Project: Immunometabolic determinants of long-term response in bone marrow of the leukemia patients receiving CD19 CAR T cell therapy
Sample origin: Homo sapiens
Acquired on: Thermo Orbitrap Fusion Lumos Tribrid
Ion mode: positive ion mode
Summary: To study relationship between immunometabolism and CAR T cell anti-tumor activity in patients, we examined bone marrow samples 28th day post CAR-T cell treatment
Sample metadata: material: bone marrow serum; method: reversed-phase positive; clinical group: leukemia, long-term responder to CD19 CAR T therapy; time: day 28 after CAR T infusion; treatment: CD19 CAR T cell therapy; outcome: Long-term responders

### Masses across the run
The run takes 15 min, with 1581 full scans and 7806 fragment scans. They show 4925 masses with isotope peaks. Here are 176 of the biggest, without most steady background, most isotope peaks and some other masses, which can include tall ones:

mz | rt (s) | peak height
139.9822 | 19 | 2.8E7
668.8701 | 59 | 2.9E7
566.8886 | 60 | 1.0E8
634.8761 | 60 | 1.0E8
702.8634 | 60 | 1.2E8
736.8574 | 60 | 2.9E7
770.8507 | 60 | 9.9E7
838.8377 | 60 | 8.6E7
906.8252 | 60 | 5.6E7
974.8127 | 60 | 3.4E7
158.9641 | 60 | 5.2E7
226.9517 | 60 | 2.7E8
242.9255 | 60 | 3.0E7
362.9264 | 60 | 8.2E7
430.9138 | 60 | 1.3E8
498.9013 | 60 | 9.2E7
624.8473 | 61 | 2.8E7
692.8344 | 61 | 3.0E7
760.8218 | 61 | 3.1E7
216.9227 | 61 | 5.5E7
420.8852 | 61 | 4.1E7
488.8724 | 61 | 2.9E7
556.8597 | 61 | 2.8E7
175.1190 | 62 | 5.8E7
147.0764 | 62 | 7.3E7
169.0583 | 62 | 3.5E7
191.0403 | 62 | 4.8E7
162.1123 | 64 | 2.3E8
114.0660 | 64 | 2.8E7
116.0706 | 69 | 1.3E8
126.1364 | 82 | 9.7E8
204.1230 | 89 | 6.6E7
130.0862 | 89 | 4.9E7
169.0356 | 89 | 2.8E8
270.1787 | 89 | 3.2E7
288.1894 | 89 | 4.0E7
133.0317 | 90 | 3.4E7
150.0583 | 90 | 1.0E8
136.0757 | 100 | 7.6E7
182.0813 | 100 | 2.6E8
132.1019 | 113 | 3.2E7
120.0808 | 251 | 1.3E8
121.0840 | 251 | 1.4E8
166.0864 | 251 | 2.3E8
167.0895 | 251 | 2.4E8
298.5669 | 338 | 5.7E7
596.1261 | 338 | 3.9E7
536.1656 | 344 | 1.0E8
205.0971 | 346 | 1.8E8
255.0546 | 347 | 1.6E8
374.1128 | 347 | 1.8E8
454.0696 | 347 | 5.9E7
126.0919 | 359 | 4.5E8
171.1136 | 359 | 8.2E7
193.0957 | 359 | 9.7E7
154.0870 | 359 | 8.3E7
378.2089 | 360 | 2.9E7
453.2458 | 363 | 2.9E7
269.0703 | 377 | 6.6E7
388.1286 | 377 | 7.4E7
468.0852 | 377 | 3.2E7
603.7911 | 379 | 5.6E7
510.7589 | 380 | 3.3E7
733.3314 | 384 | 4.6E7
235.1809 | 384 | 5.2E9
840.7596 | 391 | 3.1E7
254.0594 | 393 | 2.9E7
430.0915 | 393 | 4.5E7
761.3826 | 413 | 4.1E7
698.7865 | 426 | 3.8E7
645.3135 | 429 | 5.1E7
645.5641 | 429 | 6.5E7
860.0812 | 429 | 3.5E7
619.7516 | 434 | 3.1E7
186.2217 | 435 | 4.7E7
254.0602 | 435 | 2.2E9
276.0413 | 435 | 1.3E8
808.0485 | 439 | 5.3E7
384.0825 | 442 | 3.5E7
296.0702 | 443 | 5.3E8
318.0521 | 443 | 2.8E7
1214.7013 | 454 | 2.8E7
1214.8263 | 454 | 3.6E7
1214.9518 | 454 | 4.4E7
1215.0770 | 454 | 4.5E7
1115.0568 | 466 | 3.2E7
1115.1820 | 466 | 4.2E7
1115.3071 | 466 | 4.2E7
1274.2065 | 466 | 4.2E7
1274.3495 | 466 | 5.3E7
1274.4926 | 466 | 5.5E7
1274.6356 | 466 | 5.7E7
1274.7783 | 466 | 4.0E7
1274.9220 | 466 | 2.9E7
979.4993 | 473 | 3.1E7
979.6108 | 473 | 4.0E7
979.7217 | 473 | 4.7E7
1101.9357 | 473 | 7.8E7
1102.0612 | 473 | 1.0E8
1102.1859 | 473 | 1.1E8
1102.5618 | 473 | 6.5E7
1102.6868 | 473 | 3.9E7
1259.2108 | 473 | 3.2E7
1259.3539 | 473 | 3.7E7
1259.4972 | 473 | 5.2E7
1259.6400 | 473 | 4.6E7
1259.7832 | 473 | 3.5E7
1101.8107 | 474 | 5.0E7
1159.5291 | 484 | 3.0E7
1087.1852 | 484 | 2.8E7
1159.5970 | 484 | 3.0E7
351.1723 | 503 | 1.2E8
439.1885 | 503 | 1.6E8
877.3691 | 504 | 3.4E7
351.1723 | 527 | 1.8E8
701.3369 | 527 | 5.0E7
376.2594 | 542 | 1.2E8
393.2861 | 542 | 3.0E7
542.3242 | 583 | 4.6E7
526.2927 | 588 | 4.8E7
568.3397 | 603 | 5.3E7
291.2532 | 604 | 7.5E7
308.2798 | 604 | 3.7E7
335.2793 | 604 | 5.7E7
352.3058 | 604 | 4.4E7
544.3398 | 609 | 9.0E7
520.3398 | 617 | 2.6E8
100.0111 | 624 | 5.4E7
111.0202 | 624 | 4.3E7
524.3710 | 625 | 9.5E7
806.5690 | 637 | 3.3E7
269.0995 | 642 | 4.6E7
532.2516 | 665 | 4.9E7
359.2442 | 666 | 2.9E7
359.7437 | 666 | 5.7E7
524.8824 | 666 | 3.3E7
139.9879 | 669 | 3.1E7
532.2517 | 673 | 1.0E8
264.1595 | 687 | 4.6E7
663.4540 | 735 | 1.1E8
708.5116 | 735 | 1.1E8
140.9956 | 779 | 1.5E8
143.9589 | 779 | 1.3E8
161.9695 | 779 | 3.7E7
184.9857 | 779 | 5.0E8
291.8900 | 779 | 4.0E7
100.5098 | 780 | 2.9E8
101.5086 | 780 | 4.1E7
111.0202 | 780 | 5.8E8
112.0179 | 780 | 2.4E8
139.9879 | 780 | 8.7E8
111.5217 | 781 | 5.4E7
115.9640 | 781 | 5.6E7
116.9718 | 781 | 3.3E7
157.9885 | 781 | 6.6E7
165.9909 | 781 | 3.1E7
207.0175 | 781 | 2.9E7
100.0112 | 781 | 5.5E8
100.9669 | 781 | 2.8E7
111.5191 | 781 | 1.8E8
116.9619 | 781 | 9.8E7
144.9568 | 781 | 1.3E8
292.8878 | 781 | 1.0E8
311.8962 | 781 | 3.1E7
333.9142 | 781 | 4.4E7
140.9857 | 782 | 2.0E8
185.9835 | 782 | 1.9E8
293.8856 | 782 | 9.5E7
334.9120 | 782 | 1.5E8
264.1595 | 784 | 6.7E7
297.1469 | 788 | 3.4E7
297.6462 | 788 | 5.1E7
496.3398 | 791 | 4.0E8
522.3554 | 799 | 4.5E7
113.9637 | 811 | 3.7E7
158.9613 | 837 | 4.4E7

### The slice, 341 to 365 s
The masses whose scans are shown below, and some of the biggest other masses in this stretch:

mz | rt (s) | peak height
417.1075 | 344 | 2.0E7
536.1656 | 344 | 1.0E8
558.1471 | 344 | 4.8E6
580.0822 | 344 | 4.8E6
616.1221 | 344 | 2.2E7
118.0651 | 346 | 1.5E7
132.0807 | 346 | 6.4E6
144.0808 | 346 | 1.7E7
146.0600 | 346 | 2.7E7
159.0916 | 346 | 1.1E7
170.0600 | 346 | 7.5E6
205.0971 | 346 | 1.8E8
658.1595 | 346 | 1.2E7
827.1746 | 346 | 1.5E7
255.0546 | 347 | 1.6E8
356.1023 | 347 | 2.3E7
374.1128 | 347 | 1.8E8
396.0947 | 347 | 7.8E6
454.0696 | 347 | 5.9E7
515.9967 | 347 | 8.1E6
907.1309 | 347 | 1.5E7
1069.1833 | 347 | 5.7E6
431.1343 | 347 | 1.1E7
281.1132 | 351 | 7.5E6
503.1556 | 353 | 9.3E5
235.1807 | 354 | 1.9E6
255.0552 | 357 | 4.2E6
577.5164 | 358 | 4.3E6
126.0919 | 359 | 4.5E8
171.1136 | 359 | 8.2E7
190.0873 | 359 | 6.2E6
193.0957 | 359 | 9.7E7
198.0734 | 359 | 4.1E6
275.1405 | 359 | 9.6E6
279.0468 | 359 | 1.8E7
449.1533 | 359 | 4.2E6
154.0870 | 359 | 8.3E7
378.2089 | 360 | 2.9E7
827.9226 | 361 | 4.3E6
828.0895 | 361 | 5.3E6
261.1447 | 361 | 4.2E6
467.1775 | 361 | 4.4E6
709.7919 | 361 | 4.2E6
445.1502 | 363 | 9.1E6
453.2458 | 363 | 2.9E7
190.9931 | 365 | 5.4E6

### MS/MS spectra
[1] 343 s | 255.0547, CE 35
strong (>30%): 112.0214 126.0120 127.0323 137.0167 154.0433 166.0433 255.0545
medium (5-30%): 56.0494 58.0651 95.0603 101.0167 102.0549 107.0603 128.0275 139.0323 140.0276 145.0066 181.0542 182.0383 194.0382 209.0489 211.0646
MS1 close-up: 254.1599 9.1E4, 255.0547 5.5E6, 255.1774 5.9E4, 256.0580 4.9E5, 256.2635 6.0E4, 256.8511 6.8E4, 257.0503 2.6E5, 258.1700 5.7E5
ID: Likely formula C9H10N4O3S ([M+H]+, ion C9H11N4O3S+).
Peak formulas, by exact mass:
  255.0545 = C9H11N4O3S+ precursor
  211.0646 = C8H11N4OS+ (loss of CO2)
  209.0489 = C8H9N4OS+ (loss of CH2O2)
  194.0382 = C8H8N3OS+ (loss of CH3NO2)
  182.0383 = C7H8N3OS+ (loss of C2H3NO2)
  181.0542 = C7H9N4S+ (loss of C2H2O3)
  166.0433 = C7H8N3S+ (loss of C2H3NO3)
  154.0433 = C6H8N3S+
  145.0066 = C4H5N2O2S+
  140.0276 = C5H6N3S+
  139.0323 = C6H7N2S+
  137.0167 = C6H5N2S+
  128.0275 = C4H6N3S+
  127.0323 = C5H7N2S+
  126.0120 = C4H4N3S+
  112.0214 = C5H6NS+
  107.0603 = C6H7N2+
  102.0549 = C4H8NO2+
  101.0167 = C3H5N2S+
  95.0603 = C5H7N2+
  58.0651 = C3H8N+
  56.0494 = C3H6N+

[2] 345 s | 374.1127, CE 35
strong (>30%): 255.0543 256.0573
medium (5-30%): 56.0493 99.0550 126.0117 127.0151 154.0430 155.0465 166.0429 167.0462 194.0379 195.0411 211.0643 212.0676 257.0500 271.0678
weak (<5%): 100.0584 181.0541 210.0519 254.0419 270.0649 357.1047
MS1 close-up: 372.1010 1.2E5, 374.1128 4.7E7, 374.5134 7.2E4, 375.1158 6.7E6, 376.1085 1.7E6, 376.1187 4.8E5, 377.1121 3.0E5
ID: Best ion formula, uncertain: C13H20N5O6S+. This ion alone may not settle the call.
Peak formulas, by exact mass:
  270.0649 = C9H12N5O3S+
  257.0500 = C8H9N4O6+
  255.0543 = C9H11N4O3S+
  212.0676 = C10H12O5+•
  211.0643 = C8H11N4OS+
  194.0379 = C8H8N3OS+
  166.0429 = C7H8N3S+
  154.0430 = C6H8N3S+
  126.0117 = C4H4N3S+
  99.0550 = C4H7N2O+
  56.0493 = C3H6N+

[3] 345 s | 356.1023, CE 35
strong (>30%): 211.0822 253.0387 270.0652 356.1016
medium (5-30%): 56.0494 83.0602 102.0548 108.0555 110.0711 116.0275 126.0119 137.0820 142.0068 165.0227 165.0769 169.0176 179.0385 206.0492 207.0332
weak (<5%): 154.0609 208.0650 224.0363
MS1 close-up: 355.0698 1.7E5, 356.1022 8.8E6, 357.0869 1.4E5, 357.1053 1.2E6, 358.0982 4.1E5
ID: Likely formula C13H17N5O5S ([M+H]+, ion C13H18N5O5S+).
Chance of each structure for C13H17N5O5S [M+H]+:
  CC1NC(=O)C1NC(=O)C(=NOC(C)(C)C(=O)O)c1csc(N)n1, p=48%
  CC1C(NC(=O)C(=N)c2csc(N)n2)C(=O)N1OC(=O)C(C)(C)O, p=8%
  other, p=44%
Peak formulas, by exact mass:
  356.1016 = C13H18N5O5S+ precursor
  270.0652 = C9H12N5O3S+ (loss of C4H6O2)
  253.0387 = C9H9N4O3S+
  224.0363 = C10H10NO3S+
  211.0822 = C8H11N4O3+
  208.0650 = C8H10N5S+
  207.0332 = C8H7N4OS+
  206.0492 = C8H8N5S+
  179.0385 = C7H7N4S+
  169.0176 = C5H5N4OS+
  165.0769 = C7H9N4O+
  165.0227 = C6H5N4S+
  154.0609 = C6H8N3O2+
  142.0068 = C4H4N3OS+
  137.0820 = C6H9N4+
  126.0119 = C4H4N3S+
  116.0275 = C3H6N3S+
  110.0711 = C5H8N3+
  108.0555 = C5H6N3+
  102.0548 = C4H8NO2+
  83.0602 = C4H7N2+
  56.0494 = C3H6N+

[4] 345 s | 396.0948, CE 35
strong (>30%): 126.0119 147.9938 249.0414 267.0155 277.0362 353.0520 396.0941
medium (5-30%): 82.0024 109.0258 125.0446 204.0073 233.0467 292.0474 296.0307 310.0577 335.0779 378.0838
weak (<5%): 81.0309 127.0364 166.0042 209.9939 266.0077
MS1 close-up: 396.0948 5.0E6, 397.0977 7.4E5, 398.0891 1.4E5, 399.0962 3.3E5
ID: [M+Na]+ of C13H19N5O6S; a weak lead is CC(N)C(NC(=O)C(=NOC(C)(C)C(=O)O)c1csc(N)n1)C(=O)O or something close to it. Likely class: Carboxylic acids and derivatives.
Chance of each structure for C13H19N5O6S [M+Na]+:
  CC(N)C(NC(=O)C(=NOC(C)(C)C(=O)O)c1csc(N)n1)C(=O)O, p=43%
  other, p=57%
Peak formulas, by exact mass:
  396.0941 = C13H19N5NaO6S+ precursor
  378.0838 = C13H17N5NaO5S+ (loss of H2O)
  353.0520 = C11H14N4NaO6S+ (loss of C2H5N)
  335.0779 = C12H16N4NaO4S+ (loss of CH3NO2)
  310.0577 = C9H13N5NaO4S+ (loss of C4H6O2)
  296.0307 = C9H11N3NaO5S+
  292.0474 = C9H11N5NaO3S+
  277.0362 = C9H10N4NaO3S+
  267.0155 = C7H8N4NaO4S+
  209.9939 = C5H5N3NaO3S+
  166.0042 = C4H5N3NaOS+
  147.9938 = C4H3N3NaS+
  127.0364 = C4H8NaO3+
  126.0119 = C4H4N3S+
  109.0258 = C4H6NaO2+

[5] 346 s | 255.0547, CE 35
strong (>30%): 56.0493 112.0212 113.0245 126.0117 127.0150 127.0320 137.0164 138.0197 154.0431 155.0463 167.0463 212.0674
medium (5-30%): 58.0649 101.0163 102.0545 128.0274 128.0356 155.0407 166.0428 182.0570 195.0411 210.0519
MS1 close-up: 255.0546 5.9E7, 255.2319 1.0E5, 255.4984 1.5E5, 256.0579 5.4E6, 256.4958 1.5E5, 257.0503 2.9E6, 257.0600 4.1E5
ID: Comes out with scan 2, whose fragments include this mass, so it may be a piece formed before the scan. Going by this scan only: Likely formula C9H10N4O3S ([M+H]+, ion C9H11N4O3S+). A better scan would help confirm this.
Peak formulas, by exact mass:
  166.0428 = C7H8N3S+ (loss of C2H3NO3)
  154.0431 = C6H8N3S+
  137.0164 = C6H5N2S+
  128.0274 = C4H6N3S+
  127.0320 = C5H7N2S+
  126.0117 = C4H4N3S+
  112.0212 = C5H6NS+
  102.0545 = C4H8NO2+
  101.0163 = C3H5N2S+
  58.0649 = C3H8N+
  56.0493 = C3H6N+

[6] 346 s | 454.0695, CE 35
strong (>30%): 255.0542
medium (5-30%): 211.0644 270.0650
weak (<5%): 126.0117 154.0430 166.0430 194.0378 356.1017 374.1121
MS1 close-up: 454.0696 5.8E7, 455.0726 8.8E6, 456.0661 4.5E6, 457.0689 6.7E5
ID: Best ion formula, uncertain: C13H20N5O9S2+.
Chance of each structure for C13H19N5O9S2 [M+H]+:
  SQ 26, CC(NS(=O)(=O)O)C(NC(=O)C(=NOC(C)(C)C(=O)O)c1csc(N)n1)C(=O)O, p=49%
  other, p=51%
Peak formulas, by exact mass:
  270.0650 = C9H12N5O3S+
  255.0542 = C9H11N4O3S+
  211.0644 = C8H11N4OS+

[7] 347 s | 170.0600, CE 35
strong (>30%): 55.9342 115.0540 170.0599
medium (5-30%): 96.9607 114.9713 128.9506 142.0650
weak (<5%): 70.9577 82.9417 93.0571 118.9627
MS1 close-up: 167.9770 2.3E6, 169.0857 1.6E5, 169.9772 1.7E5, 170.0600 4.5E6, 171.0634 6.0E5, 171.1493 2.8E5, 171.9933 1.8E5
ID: Ion formula C11H8NO+; adduct and structure open.
Chance of each structure for C11H9NO2 [M+H-H2O]+:
  Indoleacrylic acid, O=C(O)C=Cc1c[nH]c2ccccc12, p=23%
  other, p=77%
Peak formulas, by exact mass:
  170.0599 = C11H8NO+ precursor
  142.0650 = C10H8N+ (loss of CO)
  115.0540 = C9H7+ (loss of C2HNO)

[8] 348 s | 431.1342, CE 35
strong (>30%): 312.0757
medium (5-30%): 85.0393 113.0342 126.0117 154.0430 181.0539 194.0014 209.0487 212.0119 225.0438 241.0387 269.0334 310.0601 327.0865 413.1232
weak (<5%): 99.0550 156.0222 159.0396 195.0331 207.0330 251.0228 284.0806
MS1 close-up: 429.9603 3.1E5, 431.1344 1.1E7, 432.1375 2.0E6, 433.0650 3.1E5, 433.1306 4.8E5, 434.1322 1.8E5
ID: No confident match or formula.

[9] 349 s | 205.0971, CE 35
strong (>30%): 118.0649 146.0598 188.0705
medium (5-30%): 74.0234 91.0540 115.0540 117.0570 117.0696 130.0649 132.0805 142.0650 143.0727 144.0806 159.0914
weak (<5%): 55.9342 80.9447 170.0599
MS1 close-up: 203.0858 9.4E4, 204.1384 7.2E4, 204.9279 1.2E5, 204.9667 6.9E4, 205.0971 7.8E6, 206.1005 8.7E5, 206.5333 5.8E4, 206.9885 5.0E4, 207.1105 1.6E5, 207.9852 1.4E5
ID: Putatively Tryptophan (C11H12N2O2, [M+H]+): NC(Cc1c[nH]c2ccccc12)C(=O)O. (Organoheterocyclic compounds > Indoles and derivatives).
Peak formulas, by exact mass:
  188.0705 = C11H10NO2+ (loss of NH3)
  170.0599 = C11H8NO+ (loss of H2O + NH3)
  159.0914 = C10H11N2+ tryptophan immonium
  146.0598 = C9H8NO+ (loss of C2H5NO)
  144.0806 = C10H10N+ (loss of CH3NO2)
  142.0650 = C10H8N+ (loss of CH5NO2)
  132.0805 = C9H10N+ (loss of C2H3NO2)
  130.0649 = C9H8N+ indolylmethyl (quinolinium)
  118.0649 = C8H8N+ (loss of C3H5NO2)
  117.0696 = C9H9+ (loss of C2H4N2O2)
  115.0540 = C9H7+ (loss of C2H6N2O2)
  91.0540 = C7H7+
  74.0234 = C2H4NO2+

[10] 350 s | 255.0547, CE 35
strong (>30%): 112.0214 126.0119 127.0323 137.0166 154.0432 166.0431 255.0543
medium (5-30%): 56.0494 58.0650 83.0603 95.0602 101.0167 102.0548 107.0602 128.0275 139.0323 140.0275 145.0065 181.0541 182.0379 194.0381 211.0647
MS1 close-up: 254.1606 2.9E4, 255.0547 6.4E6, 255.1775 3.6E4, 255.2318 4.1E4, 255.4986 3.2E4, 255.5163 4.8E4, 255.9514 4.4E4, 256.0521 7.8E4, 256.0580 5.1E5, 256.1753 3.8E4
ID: Comes out with scan 2, which has this ion among its fragments, so it may be a piece formed before the scan. Going by this scan only: Likely formula C9H10N4O3S ([M+H]+, ion C9H11N4O3S+).
Peak formulas, by exact mass:
  255.0543 = C9H11N4O3S+ precursor
  211.0647 = C8H11N4OS+ (loss of CO2)
  194.0381 = C8H8N3OS+ (loss of CH3NO2)
  182.0379 = C7H8N3OS+ (loss of C2H3NO2)
  181.0541 = C7H9N4S+ (loss of C2H2O3)
  166.0431 = C7H8N3S+ (loss of C2H3NO3)
  154.0432 = C6H8N3S+
  145.0065 = C4H5N2O2S+
  140.0275 = C5H6N3S+
  139.0323 = C6H7N2S+
  137.0166 = C6H5N2S+
  128.0275 = C4H6N3S+
  127.0323 = C5H7N2S+
  126.0119 = C4H4N3S+
  112.0214 = C5H6NS+
  107.0602 = C6H7N2+
  102.0548 = C4H8NO2+
  101.0167 = C3H5N2S+
  95.0602 = C5H7N2+
  83.0603 = C4H7N2+
  58.0650 = C3H8N+
  56.0494 = C3H6N+

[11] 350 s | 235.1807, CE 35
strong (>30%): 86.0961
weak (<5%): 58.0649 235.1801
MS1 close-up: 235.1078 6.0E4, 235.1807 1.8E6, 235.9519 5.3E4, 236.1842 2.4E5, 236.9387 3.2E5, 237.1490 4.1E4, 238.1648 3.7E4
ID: Likely formula C14H22N2O ([M+H]+, ion C14H23N2O+).
Peak formulas, by exact mass:
  235.1801 = C14H23N2O+ precursor
  86.0961 = C5H12N+
  58.0649 = C3H8N+

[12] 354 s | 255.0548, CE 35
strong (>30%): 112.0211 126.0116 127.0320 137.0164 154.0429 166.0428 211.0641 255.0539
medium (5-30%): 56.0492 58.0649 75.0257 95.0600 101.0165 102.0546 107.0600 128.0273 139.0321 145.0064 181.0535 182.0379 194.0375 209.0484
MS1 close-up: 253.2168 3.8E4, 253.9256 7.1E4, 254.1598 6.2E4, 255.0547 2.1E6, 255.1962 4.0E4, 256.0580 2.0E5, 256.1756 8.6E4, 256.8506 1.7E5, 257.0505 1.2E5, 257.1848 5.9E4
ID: Elutes with scan 2, whose fragments include this mass, so it may be a piece broken off in the ion source. Going by this scan only: Likely formula C9H10N4O3S ([M+H]+, ion C9H11N4O3S+).
Peak formulas, by exact mass:
  255.0539 = C9H11N4O3S+ precursor
  211.0641 = C8H11N4OS+ (loss of CO2)
  209.0484 = C8H9N4OS+ (loss of CH2O2)
  194.0375 = C8H8N3OS+ (loss of CH3NO2)
  182.0379 = C7H8N3OS+ (loss of C2H3NO2)
  181.0535 = C7H9N4S+ (loss of C2H2O3)
  166.0428 = C7H8N3S+ (loss of C2H3NO3)
  154.0429 = C6H8N3S+
  145.0064 = C4H5N2O2S+
  139.0321 = C6H7N2S+
  137.0164 = C6H5N2S+
  128.0273 = C4H6N3S+
  127.0320 = C5H7N2S+
  126.0116 = C4H4N3S+
  112.0211 = C5H6NS+
  107.0600 = C6H7N2+
  102.0546 = C4H8NO2+
  101.0165 = C3H5N2S+
  95.0600 = C5H7N2+
  75.0257 = C3H7S+
  58.0649 = C3H8N+
  56.0492 = C3H6N+

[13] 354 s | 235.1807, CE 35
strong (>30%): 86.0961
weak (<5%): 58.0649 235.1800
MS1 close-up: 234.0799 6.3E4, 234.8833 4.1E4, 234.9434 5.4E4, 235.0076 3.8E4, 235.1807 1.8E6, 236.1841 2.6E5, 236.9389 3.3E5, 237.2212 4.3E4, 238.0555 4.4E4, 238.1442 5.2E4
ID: Likely formula C14H22N2O ([M+H]+, ion C14H23N2O+).
Peak formulas, by exact mass:
  235.1800 = C14H23N2O+ precursor
  86.0961 = C5H12N+

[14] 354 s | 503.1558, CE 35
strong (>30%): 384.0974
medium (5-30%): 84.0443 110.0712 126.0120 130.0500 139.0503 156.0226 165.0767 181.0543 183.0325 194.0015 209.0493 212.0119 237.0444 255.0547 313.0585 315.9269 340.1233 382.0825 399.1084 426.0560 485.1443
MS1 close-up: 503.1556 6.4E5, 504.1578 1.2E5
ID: Unknown.

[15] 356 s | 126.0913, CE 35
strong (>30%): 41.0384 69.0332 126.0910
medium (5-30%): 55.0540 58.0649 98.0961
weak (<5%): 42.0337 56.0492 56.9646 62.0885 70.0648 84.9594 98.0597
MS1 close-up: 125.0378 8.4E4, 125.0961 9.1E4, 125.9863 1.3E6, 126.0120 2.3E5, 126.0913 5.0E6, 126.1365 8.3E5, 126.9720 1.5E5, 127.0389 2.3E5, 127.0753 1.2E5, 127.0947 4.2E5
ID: Ion formula C7H12NO+; adduct and structure open. Possibly formed in the source.
Peak formulas, by exact mass:
  126.0910 = C7H12NO+ precursor
  98.0961 = C6H12N+ (loss of CO)
  70.0648 = C4H8N+ (loss of C3H4O)
  69.0332 = C4H5O+ (loss of C3H7N)
  58.0649 = C3H8N+ (loss of C4H4O)
  55.0540 = C4H7+ (loss of C3H5NO)
  41.0384 = C3H5+ (loss of C4H7NO)

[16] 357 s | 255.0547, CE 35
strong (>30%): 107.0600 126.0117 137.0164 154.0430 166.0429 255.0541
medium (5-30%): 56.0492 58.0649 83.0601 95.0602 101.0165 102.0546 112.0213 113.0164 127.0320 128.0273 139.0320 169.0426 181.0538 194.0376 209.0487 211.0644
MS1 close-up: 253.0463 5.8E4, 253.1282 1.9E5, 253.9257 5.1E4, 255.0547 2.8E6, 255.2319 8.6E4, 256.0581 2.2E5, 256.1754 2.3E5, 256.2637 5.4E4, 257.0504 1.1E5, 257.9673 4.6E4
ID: Likely formula C9H10N4O3S ([M+H]+, ion C9H11N4O3S+).
Peak formulas, by exact mass:
  255.0541 = C9H11N4O3S+ precursor
  211.0644 = C8H11N4OS+ (loss of CO2)
  209.0487 = C8H9N4OS+ (loss of CH2O2)
  194.0376 = C8H8N3OS+ (loss of CH3NO2)
  181.0538 = C7H9N4S+ (loss of C2H2O3)
  169.0426 = C7H9N2OS+ (loss of C2H2N2O2)
  166.0429 = C7H8N3S+ (loss of C2H3NO3)
  154.0430 = C6H8N3S+
  139.0320 = C6H7N2S+
  137.0164 = C6H5N2S+
  128.0273 = C4H6N3S+
  127.0320 = C5H7N2S+
  126.0117 = C4H4N3S+
  113.0164 = C4H5N2S+
  112.0213 = C5H6NS+
  107.0600 = C6H7N2+
  102.0546 = C4H8NO2+
  101.0165 = C3H5N2S+
  95.0602 = C5H7N2+
  83.0601 = C4H7N2+
  58.0649 = C3H8N+
  56.0492 = C3H6N+

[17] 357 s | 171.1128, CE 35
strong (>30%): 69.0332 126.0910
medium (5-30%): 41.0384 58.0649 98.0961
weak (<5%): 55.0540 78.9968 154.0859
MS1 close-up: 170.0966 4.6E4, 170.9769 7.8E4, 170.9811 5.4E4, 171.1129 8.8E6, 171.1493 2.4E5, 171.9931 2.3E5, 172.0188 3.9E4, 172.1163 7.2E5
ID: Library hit: Levetiracetam; C8H14N2O2; [M+H]+; CCC(C(N)=O)N1CCCC1=O. Class: Organic acids and derivatives / Carboxylic acids and derivatives.
Peak formulas, by exact mass:
  154.0859 = C8H12NO2+ (loss of NH3)
  126.0910 = C7H12NO+ (loss of CH3NO)
  98.0961 = C6H12N+ (loss of C2H3NO2)
  69.0332 = C4H5O+
  58.0649 = C3H8N+
  55.0540 = C4H7+
  41.0384 = C3H5+

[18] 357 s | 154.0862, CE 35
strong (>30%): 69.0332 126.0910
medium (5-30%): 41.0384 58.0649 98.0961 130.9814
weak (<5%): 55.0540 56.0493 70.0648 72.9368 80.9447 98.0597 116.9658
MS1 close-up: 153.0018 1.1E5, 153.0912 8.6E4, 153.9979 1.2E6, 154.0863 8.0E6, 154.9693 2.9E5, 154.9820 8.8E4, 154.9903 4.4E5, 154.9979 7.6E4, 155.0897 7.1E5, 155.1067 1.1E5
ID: Appears at about the same time as scan 17, and the two masses fit one molecule, C8H14N2O2, as [M+H]+ there and [M+H-NH3]+ here. The ion is then C8H12NO2+.
Peak formulas, by exact mass:
  126.0910 = C7H12NO+ (loss of CO)
  98.0961 = C6H12N+ (loss of C2O2)
  69.0332 = C4H5O+ (loss of C4H7NO)
  58.0649 = C3H8N+ (loss of C5H4O2)
  41.0384 = C3H5+

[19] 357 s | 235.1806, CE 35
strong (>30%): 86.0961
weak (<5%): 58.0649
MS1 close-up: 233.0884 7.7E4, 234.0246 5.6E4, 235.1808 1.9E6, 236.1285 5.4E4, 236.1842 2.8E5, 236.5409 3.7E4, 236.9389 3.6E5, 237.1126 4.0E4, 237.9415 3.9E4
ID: Likely formula C14H22N2O ([M+H]+, ion C14H23N2O+).
Peak formulas, by exact mass:
  86.0961 = C5H12N+
  58.0649 = C3H8N+

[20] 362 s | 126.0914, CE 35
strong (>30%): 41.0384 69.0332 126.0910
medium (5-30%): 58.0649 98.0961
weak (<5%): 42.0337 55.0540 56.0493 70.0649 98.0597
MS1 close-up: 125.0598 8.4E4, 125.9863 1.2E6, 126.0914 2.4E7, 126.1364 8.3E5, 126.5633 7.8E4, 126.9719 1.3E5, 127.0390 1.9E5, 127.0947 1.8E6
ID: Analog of N-Vinyl-2-pyrrolidone (C=CN1CCCC1=O); mass difference +14.0157, +CH2. Formula C7H11NO, [M+H]+. Most simply one more CH2 (methylated form or homolog), position undetermined.
Peak formulas, by exact mass:
  126.0910 = C7H12NO+ precursor
  98.0961 = C6H12N+ (loss of CO)
  70.0649 = C4H8N+ (loss of C3H4O)
  69.0332 = C4H5O+ (loss of C3H7N)
  58.0649 = C3H8N+ (loss of C4H4O)
  56.0493 = C3H6N+ (loss of C4H6O)
  55.0540 = C4H7+ (loss of C3H5NO)
  42.0337 = C2H4N+ (loss of C5H8O)
  41.0384 = C3H5+ (loss of C4H7NO)

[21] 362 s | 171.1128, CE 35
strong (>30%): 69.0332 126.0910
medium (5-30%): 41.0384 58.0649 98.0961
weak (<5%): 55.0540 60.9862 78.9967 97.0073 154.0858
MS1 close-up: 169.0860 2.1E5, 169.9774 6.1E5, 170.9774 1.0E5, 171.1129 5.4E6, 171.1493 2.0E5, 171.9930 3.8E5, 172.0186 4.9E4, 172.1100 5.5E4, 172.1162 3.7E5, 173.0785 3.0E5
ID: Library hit: Levetiracetam; C8H14N2O2; [M+H]+; CCC(C(N)=O)N1CCCC1=O. Belongs to Organic acids and derivatives > Carboxylic acids and derivatives.
Peak formulas, by exact mass:
  154.0858 = C8H12NO2+ (loss of NH3)
  126.0910 = C7H12NO+ (loss of CH3NO)
  98.0961 = C6H12N+ (loss of C2H3NO2)
  69.0332 = C4H5O+
  58.0649 = C3H8N+
  55.0540 = C4H7+
  41.0384 = C3H5+

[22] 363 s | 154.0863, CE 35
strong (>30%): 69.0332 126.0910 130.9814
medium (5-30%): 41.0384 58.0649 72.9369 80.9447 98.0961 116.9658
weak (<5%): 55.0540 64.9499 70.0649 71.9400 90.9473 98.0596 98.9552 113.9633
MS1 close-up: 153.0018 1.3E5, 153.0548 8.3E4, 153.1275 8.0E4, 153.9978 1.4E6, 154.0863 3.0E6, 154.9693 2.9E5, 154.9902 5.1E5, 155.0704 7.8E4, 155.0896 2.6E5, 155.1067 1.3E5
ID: Appears at about the same time as scan 17, and the two masses fit one molecule, C8H14N2O2, as [M+H]+ there and [M+H-NH3]+ here. That would make the ion C8H12NO2+.
Peak formulas, by exact mass:
  126.0910 = C7H12NO+ (loss of CO)
  98.0961 = C6H12N+ (loss of C2O2)
  69.0332 = C4H5O+ (loss of C4H7NO)
  58.0649 = C3H8N+ (loss of C5H4O2)
  41.0384 = C3H5+

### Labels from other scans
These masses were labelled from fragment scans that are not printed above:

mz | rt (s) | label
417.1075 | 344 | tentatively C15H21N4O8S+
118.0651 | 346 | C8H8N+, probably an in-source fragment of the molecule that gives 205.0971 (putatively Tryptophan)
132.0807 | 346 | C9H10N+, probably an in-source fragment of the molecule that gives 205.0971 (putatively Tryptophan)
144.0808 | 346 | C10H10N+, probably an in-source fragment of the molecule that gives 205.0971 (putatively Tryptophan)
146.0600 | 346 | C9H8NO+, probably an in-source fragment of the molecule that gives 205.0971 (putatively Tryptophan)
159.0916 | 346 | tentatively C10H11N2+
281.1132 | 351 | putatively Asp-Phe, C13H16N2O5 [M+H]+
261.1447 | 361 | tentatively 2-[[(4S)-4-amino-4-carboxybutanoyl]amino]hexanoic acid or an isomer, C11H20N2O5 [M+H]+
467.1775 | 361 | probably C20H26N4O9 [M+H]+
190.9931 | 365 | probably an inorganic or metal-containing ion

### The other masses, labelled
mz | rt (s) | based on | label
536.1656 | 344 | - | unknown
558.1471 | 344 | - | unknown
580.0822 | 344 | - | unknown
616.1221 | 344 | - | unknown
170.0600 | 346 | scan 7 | C11H8NO+
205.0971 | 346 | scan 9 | putatively Tryptophan, C11H12N2O2 [M+H]+
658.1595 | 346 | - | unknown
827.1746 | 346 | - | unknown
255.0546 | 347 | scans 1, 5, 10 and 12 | probably C9H10N4O3S [M+H]+
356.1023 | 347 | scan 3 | probably C13H17N5O5S [M+H]+
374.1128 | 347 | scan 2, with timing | probably [M+H]+ of the molecule that gives 396.0947 (C13H19N5O6S)
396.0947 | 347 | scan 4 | tentatively CC(N)C(NC(=O)C(=NOC(C)(C)C(=O)O)c1csc(N)n1)C(=O)O or an isomer, C13H19N5O6S [M+Na]+
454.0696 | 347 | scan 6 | tentatively C13H20N5O9S2+
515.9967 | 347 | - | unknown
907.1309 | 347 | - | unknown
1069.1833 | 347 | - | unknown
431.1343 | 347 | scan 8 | unknown
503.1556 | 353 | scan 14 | unknown
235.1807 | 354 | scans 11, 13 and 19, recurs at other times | probably C14H22N2O [M+H]+ (perhaps background, or a peak's tail)
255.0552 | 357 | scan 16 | probably C9H10N4O3S [M+H]+
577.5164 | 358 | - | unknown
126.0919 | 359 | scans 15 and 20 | probably C7H11NO [M+H]+
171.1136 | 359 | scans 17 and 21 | putatively Levetiracetam, C8H14N2O2 [M+H]+
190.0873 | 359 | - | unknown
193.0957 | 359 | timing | probably [M+Na]+ of the molecule that gives 171.1136 (putatively Levetiracetam)
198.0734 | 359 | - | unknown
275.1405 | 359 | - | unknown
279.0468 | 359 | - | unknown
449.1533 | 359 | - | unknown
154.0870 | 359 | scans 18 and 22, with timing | probably [M+H-NH3]+ of the molecule that gives 171.1136 (putatively Levetiracetam)
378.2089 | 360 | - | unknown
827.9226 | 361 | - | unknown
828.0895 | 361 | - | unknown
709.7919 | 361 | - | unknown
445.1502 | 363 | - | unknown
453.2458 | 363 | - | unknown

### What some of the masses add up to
- At 346 s, 5 masses probably come from one molecule, putatively Tryptophan (C11H12N2O2): 205.0971 [M+H]+, 118.0651 fragment, 132.0807 fragment, 144.0808 fragment and 146.0600 fragment.
- At 347 s, 2 masses probably come from one molecule, tentatively CC(N)C(NC(=O)C(=NOC(C)(C)C(=O)O)c1csc(N)n1)C(=O)O or an isomer (C13H19N5O6S): 396.0947 [M+Na]+ and 374.1128 [M+H]+.
- At 359 s, 3 masses probably come from one molecule, putatively Levetiracetam (C8H14N2O2): 171.1136 [M+H]+, 193.0957 [M+Na]+ and 154.0870 [M+H-NH3]+.